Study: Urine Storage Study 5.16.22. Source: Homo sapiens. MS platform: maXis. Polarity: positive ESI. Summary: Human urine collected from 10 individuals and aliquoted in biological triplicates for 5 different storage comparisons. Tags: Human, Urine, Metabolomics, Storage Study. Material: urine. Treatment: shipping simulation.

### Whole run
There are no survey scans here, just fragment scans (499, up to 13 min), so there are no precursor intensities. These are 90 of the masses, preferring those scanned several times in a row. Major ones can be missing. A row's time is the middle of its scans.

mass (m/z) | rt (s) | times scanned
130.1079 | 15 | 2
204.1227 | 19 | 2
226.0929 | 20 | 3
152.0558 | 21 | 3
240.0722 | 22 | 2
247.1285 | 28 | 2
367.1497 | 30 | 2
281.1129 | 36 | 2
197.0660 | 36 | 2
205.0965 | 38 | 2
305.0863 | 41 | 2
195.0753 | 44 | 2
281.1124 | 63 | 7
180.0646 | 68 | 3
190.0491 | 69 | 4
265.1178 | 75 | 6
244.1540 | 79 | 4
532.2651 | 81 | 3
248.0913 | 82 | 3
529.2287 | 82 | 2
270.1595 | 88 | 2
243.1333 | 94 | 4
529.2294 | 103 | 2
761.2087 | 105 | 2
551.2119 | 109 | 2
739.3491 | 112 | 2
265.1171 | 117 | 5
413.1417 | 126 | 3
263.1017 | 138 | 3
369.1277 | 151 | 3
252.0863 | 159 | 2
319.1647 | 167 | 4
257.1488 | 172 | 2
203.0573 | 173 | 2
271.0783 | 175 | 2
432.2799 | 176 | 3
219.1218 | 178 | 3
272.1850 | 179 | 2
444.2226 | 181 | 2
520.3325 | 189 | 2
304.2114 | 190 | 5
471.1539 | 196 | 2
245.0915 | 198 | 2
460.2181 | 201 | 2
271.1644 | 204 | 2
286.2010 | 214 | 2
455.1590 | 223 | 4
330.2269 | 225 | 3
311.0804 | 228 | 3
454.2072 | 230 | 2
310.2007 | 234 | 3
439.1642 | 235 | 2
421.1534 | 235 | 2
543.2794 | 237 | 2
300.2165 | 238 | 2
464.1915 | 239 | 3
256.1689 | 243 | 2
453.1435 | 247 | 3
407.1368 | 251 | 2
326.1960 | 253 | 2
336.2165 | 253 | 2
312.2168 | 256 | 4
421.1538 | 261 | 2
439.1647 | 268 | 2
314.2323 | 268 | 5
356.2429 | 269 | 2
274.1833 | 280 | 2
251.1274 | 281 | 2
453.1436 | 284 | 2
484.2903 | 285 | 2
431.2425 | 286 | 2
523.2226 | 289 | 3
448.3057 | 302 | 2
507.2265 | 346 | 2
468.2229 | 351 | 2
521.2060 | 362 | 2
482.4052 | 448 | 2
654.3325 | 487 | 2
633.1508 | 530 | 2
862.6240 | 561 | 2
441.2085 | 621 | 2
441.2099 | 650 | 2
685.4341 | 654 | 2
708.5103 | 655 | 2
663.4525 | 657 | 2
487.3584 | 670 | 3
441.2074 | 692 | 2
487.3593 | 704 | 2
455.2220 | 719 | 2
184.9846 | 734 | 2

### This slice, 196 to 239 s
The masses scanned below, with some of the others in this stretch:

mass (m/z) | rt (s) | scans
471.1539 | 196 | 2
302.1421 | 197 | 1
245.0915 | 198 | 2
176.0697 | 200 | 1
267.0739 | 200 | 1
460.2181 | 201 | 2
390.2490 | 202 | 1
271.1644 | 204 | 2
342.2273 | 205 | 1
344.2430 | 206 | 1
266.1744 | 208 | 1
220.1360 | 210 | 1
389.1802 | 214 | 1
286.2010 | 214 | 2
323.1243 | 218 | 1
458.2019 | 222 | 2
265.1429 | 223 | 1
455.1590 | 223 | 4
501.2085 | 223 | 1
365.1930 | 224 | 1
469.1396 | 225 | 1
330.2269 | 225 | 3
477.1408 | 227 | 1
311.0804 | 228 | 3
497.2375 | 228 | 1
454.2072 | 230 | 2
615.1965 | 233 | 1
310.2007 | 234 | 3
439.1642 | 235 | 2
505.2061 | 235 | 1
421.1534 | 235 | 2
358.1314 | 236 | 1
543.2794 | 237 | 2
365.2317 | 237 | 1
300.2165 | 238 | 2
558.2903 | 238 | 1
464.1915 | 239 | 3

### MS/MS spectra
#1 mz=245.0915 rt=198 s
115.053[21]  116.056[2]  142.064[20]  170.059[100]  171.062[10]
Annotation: Fragment formulas: 170.059 C11H8NO+, 142.064 C10H8N+, 115.053 C9H7+. Likely formula C13H12N2O3 ([M+H]+, ion C13H13N2O3+). Class: Carboxylic acids and derivatives.

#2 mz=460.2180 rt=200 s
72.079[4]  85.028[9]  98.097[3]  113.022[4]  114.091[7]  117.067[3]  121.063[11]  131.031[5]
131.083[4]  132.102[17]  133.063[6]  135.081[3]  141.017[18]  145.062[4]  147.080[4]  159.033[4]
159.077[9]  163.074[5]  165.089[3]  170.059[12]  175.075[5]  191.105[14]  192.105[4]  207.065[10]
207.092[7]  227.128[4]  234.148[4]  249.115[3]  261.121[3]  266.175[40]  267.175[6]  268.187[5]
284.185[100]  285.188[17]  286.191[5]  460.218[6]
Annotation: Fragments: 284.185 C15H26NO4+, 266.175 C15H24NO3+, 191.105 C12H15O2+, 170.059 C11H8NO+, 141.017 C6H5O4+, 132.102 C6H14NO2+. Likely formula C21H33NO10 ([M+H]+, ion C21H34NO10+). Class: Organooxygen compounds.

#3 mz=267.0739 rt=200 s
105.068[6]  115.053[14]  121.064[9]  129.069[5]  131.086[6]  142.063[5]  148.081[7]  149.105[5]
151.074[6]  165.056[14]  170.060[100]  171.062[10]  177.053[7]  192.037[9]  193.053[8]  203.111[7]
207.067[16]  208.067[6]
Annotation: Elutes with scan 1, and the two masses fit one molecule, C13H12N2O3, as [M+H]+ there and [M+Na]+ here. So this ion is probably C13H12N2NaO3+.
Candidates for C13H12N2O3 [M+Na]+, with the chance of each: 0.15 2-[3-(1H-indol-2-yl)prop-2-enoylamino]acetic acid, O=C(O)CNC(=O)C=Cc1cc2ccccc2[nH]1 | 0.05 Indolyl-3-acryloylglycine, O=C(O)CNC(=O)C=Cc1c[nH]c2ccccc12 | 0.80 none of these

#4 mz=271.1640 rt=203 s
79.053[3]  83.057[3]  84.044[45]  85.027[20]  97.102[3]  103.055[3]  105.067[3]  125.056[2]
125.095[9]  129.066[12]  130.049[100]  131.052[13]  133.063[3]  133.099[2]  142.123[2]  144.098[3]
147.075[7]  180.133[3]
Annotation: Likely formula C13H22N2O4 ([M+H]+, ion C13H23N2O4+). Class: Carboxylic acids and derivatives.

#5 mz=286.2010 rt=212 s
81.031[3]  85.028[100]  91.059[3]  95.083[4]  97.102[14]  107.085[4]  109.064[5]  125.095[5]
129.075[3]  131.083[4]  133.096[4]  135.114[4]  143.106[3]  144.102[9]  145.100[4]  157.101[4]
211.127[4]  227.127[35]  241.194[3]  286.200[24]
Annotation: Lipid: CAR 8:1 (C15H27NO4, [M+H]+).

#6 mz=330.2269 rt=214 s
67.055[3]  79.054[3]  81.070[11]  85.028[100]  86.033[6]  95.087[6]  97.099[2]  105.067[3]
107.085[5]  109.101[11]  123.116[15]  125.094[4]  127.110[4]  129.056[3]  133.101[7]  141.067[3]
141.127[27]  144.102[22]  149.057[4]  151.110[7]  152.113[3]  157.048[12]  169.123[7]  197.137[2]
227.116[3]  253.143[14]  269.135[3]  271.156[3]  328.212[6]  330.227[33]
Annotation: [M+H]+ of CAR 10:1;O, C17H31NO5 (rule-based lipid annotation).

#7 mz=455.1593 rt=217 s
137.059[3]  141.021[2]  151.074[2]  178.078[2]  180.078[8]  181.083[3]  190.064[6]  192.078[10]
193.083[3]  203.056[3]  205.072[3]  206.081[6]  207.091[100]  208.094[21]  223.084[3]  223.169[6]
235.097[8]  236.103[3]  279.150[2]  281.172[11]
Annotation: Likely formula C22H23ClN6O3 ([M+H]+, ion C22H24ClN6O3+). Class: Azoles.
Candidates for C22H23ClN6O3 [M+H]+, with the chance of each: 0.17 CC(O)CC(O)c1nc(Cl)c(CO)n1Cc1ccc(-c2ccccc2-c2nn[nH]n2)cc1 (in silico) | 0.83 none of these

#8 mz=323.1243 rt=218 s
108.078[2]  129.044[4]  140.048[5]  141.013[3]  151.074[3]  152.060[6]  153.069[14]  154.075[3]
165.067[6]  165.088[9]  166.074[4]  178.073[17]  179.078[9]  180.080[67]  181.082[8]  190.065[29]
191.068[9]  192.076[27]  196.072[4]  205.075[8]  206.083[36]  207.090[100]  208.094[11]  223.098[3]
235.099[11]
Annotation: No annotation.

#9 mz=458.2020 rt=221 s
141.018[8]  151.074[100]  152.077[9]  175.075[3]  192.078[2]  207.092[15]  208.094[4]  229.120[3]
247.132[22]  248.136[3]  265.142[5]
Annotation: Peaks explained: 265.142 C15H21O4+, 247.132 C15H19O3+, 151.074 C9H11O2+, 141.018 C6H5O4+. Likely formula C21H28O10 ([M+NH4]+, ion C21H32NO10+).
Candidates for C21H28O10 [M+NH4]+, with the chance of each: 0.45 gamma-CEHC glucuronide, Cc1c(OC2OC(C(=O)O)C(O)C(O)C2O)cc2c(c1C)OC(C)(CCC(=O)O)CC2 | 0.55 none of these

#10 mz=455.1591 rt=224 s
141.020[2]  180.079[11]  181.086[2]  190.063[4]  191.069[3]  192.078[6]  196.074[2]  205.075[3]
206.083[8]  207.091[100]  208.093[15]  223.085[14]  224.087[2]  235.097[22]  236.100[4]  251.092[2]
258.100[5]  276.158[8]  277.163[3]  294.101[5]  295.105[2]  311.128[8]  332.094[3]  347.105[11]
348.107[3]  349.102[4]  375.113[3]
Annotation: Likely formula C22H23ClN6O3 ([M+H]+, ion C22H24ClN6O3+). Class: Azoles.
Candidates for C22H23ClN6O3 [M+H]+, with the chance of each: 0.17 CC(O)CC(O)c1nc(Cl)c(CO)n1Cc1ccc(-c2ccccc2-c2nn[nH]n2)cc1 (in silico) | 0.83 none of these

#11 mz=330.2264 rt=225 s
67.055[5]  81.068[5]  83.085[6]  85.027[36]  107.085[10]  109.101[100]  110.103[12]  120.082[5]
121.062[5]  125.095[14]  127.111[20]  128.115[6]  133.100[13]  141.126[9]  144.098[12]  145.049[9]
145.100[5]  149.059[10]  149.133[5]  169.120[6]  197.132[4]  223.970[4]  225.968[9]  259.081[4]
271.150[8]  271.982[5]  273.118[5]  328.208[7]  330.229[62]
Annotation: Tentative formulas, best first: C17H32NO5+ 0.68. Top candidate: [M+H]+ of C17H31NO5. Assuming C17H32NO5+: peaks explained: 127.111 C8H15O+, 109.101 C8H13+, 85.027 C4H5O2+.

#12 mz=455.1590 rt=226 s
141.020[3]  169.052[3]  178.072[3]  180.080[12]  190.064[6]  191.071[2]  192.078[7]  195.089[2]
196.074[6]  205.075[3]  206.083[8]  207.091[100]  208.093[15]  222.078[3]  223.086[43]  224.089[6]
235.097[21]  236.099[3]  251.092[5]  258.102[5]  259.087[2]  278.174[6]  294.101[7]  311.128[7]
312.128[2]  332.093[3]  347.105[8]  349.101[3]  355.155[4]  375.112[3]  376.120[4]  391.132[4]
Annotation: Likely formula C22H23ClN6O3 ([M+H]+, ion C22H24ClN6O3+). Class: Azoles.
Candidates for C22H23ClN6O3 [M+H]+, with the chance of each: 0.17 CC(O)CC(O)c1nc(Cl)c(CO)n1Cc1ccc(-c2ccccc2-c2nn[nH]n2)cc1 (in silico) | 0.83 none of these

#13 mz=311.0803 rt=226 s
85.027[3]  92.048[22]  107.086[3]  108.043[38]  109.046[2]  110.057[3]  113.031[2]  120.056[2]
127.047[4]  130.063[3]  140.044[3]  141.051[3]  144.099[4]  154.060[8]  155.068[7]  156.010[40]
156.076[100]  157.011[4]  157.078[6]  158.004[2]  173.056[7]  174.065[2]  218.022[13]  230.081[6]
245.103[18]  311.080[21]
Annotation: Likely Sulfadimethoxine, COc1cc(NS(=O)(=O)c2ccc(N)cc2)nc(OC)n1 (C12H14N4O4S, [M+H]+). Class: Benzene and substituted derivatives.
Candidates for C12H14N4O4S [M+H]+, with the chance of each: 0.78 Sulfadimethoxine, COc1cc(NS(=O)(=O)c2ccc(N)cc2)nc(OC)n1 | 0.09 sulphamoprine, COc1cc(OC)nc(NS(=O)(=O)c2ccc(N)cc2)n1 | 0.05 Sulfadoxine, COc1ncnc(NS(=O)(=O)c2ccc(N)cc2)c1OC | 0.08 none of these

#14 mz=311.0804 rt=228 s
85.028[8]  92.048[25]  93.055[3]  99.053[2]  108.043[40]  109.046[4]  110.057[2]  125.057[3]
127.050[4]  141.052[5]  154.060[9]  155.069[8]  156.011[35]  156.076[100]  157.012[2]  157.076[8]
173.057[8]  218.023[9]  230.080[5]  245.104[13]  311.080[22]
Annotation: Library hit: Sulfadimethoxine; C12H14N4O4S; [M+H]+; COc1cc(NS(=O)(=O)c2ccc(N)cc2)nc(OC)n1. The isomer Sulfadoxine (COc1ncnc(NS(=O)(=O)c2ccc(N)cc2)c1OC) fits about as well.

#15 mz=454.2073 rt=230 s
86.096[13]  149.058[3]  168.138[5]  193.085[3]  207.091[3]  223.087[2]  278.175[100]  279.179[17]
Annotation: Likely formula C22H31NO9 ([M+H]+, ion C22H32NO9+). Class: Organooxygen compounds.
Candidates for C22H31NO9 [M+H]+, with the chance of each: 0.12 O=C(O)C1OC(Oc2cc(CCCCC(=O)N3CCCCC3)ccc2O)C(O)C(O)C1O (in silico) | 0.10 O=C(O)C1OC(Oc2ccc(CCCCC(=O)N3CCCCC3)cc2O)C(O)C(O)C1O (in silico) | 0.78 none of these

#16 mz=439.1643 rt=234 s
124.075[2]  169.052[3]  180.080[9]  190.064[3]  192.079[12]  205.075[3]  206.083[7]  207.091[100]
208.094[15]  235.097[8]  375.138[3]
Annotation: Tentatively CC(O)CCc1nc(Cl)c(CO)n1Cc1ccc(-c2ccccc2-c2nn[nH]n2)cc1 or a related isomer (C22H23ClN6O2, [M+H]+).
Candidates for C22H23ClN6O2 [M+H]+, with the chance of each: 0.41 CC(O)CCc1nc(Cl)c(CO)n1Cc1ccc(-c2ccccc2-c2nn[nH]n2)cc1 | 0.06 CCCC(O)c1nc(Cl)c(CO)n1Cc1ccc(-c2ccccc2-c2nn[nH]n2)cc1 | 0.53 none of these

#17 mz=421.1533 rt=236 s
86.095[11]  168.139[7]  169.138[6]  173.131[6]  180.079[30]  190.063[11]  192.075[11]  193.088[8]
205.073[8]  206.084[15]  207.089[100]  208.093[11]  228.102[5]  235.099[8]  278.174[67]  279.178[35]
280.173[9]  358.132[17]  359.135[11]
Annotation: Appears at about the same time as scan 16, and the two masses fit one molecule, C22H23ClN6O2, as [M+H]+ there and [M+H-H2O]+ here. Without that clue: Fragments: 207.089 C14H11N2+, 190.063 C14H8N+, 180.079 C13H10N+, 86.095 C5H12N+. Likely Losartan Carboxaldehyde, CCCCc1nc(Cl)c(C=O)n1Cc1ccc(-c2ccccc2-c2nn[nH]n2)cc1 (C22H21ClN6O, [M+H]+). Class: Azoles.
Candidates for C22H21ClN6O [M+H]+, with the chance of each: 0.79 Losartan Carboxaldehyde, CCCCc1nc(Cl)c(C=O)n1Cc1ccc(-c2ccccc2-c2nn[nH]n2)cc1 | 0.21 none of these

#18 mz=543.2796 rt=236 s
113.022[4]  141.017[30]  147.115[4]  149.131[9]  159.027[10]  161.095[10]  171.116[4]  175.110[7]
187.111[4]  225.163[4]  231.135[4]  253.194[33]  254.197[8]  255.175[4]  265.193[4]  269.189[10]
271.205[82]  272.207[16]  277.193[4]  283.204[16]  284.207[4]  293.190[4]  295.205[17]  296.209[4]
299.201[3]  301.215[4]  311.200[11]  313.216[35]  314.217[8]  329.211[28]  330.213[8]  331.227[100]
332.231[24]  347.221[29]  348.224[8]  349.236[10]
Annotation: Likely formula C27H42O11 ([M+H]+, ion C27H43O11+). Class: Steroids and steroid derivatives.
Candidates for C27H42O11 [M+H]+, with the chance of each: 0.23 CC12CCC(OC3OC(C(=O)O)C(O)C(O)C3O)CC1CCC1C2C(=O)CC2(C)C1CCC2(O)C(O)CO | 0.13 Cortolone-3-glucuronide, CC12CC(OC3OC(C(=O)O)C(O)C(O)C3O)CCC1CCC1C2C(=O)CC2(C)C1CCC2(O)C(O)CO | 0.05 CC12CCC(O)CC1CCC1C2C(O)CC2(C)C1CCC2(O)C(=O)COC1OC(C(=O)O)C(O)C(O)C1O | 0.59 none of these

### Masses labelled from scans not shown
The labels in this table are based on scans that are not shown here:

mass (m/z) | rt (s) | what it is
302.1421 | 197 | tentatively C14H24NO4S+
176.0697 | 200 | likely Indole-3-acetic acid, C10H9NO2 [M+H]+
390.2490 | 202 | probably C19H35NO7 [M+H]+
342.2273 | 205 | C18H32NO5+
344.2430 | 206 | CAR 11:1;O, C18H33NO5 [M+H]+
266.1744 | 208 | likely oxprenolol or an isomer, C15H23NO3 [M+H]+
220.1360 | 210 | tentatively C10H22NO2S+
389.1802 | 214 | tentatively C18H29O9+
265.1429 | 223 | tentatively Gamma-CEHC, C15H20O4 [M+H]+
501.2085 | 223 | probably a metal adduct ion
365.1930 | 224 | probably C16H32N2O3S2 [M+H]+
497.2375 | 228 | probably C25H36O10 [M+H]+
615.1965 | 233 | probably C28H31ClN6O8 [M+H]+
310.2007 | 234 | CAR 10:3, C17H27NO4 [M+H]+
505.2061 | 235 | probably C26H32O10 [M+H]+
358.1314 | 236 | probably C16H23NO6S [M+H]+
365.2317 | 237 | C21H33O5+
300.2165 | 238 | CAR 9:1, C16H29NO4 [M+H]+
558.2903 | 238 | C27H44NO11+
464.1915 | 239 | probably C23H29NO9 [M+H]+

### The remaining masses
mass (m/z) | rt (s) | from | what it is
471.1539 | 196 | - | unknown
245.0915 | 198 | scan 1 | probably C13H12N2O3 [M+H]+
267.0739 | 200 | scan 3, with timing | probably [M+Na]+ of the molecule that gives 245.0915 (C13H12N2O3)
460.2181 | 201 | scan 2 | probably C21H33NO10 [M+H]+
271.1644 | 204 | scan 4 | probably C13H22N2O4 [M+H]+
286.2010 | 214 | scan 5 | CAR 8:1, C15H27NO4 [M+H]+
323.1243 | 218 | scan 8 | unknown
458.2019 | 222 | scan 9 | probably C21H28O10 [M+NH4]+
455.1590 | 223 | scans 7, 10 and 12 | probably C22H23ClN6O3 [M+H]+
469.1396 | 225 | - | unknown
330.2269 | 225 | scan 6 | CAR 10:1;O, C17H31NO5 [M+H]+
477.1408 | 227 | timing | probably [M+Na]+ of the molecule that gives 455.1590 (C22H23ClN6O3)
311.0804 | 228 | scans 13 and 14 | likely Sulfadimethoxine, C12H14N4O4S [M+H]+, often an added standard
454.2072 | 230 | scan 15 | probably C22H31NO9 [M+H]+
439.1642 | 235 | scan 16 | tentatively CC(O)CCc1nc(Cl)c(CO)n1Cc1ccc(-c2ccccc2-c2nn[nH]n2)cc1 or an isomer, C22H23ClN6O2 [M+H]+
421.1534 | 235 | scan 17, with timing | likely Losartan Carboxaldehyde, C22H21ClN6O [M+H]+, though it may just be [M+H-H2O]+ of the molecule that gives 439.1642 (C22H23ClN6O2)
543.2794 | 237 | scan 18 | probably C27H42O11 [M+H]+

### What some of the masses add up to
- At 198 s, 2 masses probably come from one molecule, C13H12N2O3: 245.0915 [M+H]+ and 267.0739 [M+Na]+.
- At 223 s, 2 masses probably come from one molecule, C22H23ClN6O3: 455.1590 [M+H]+ and 477.1408 [M+Na]+.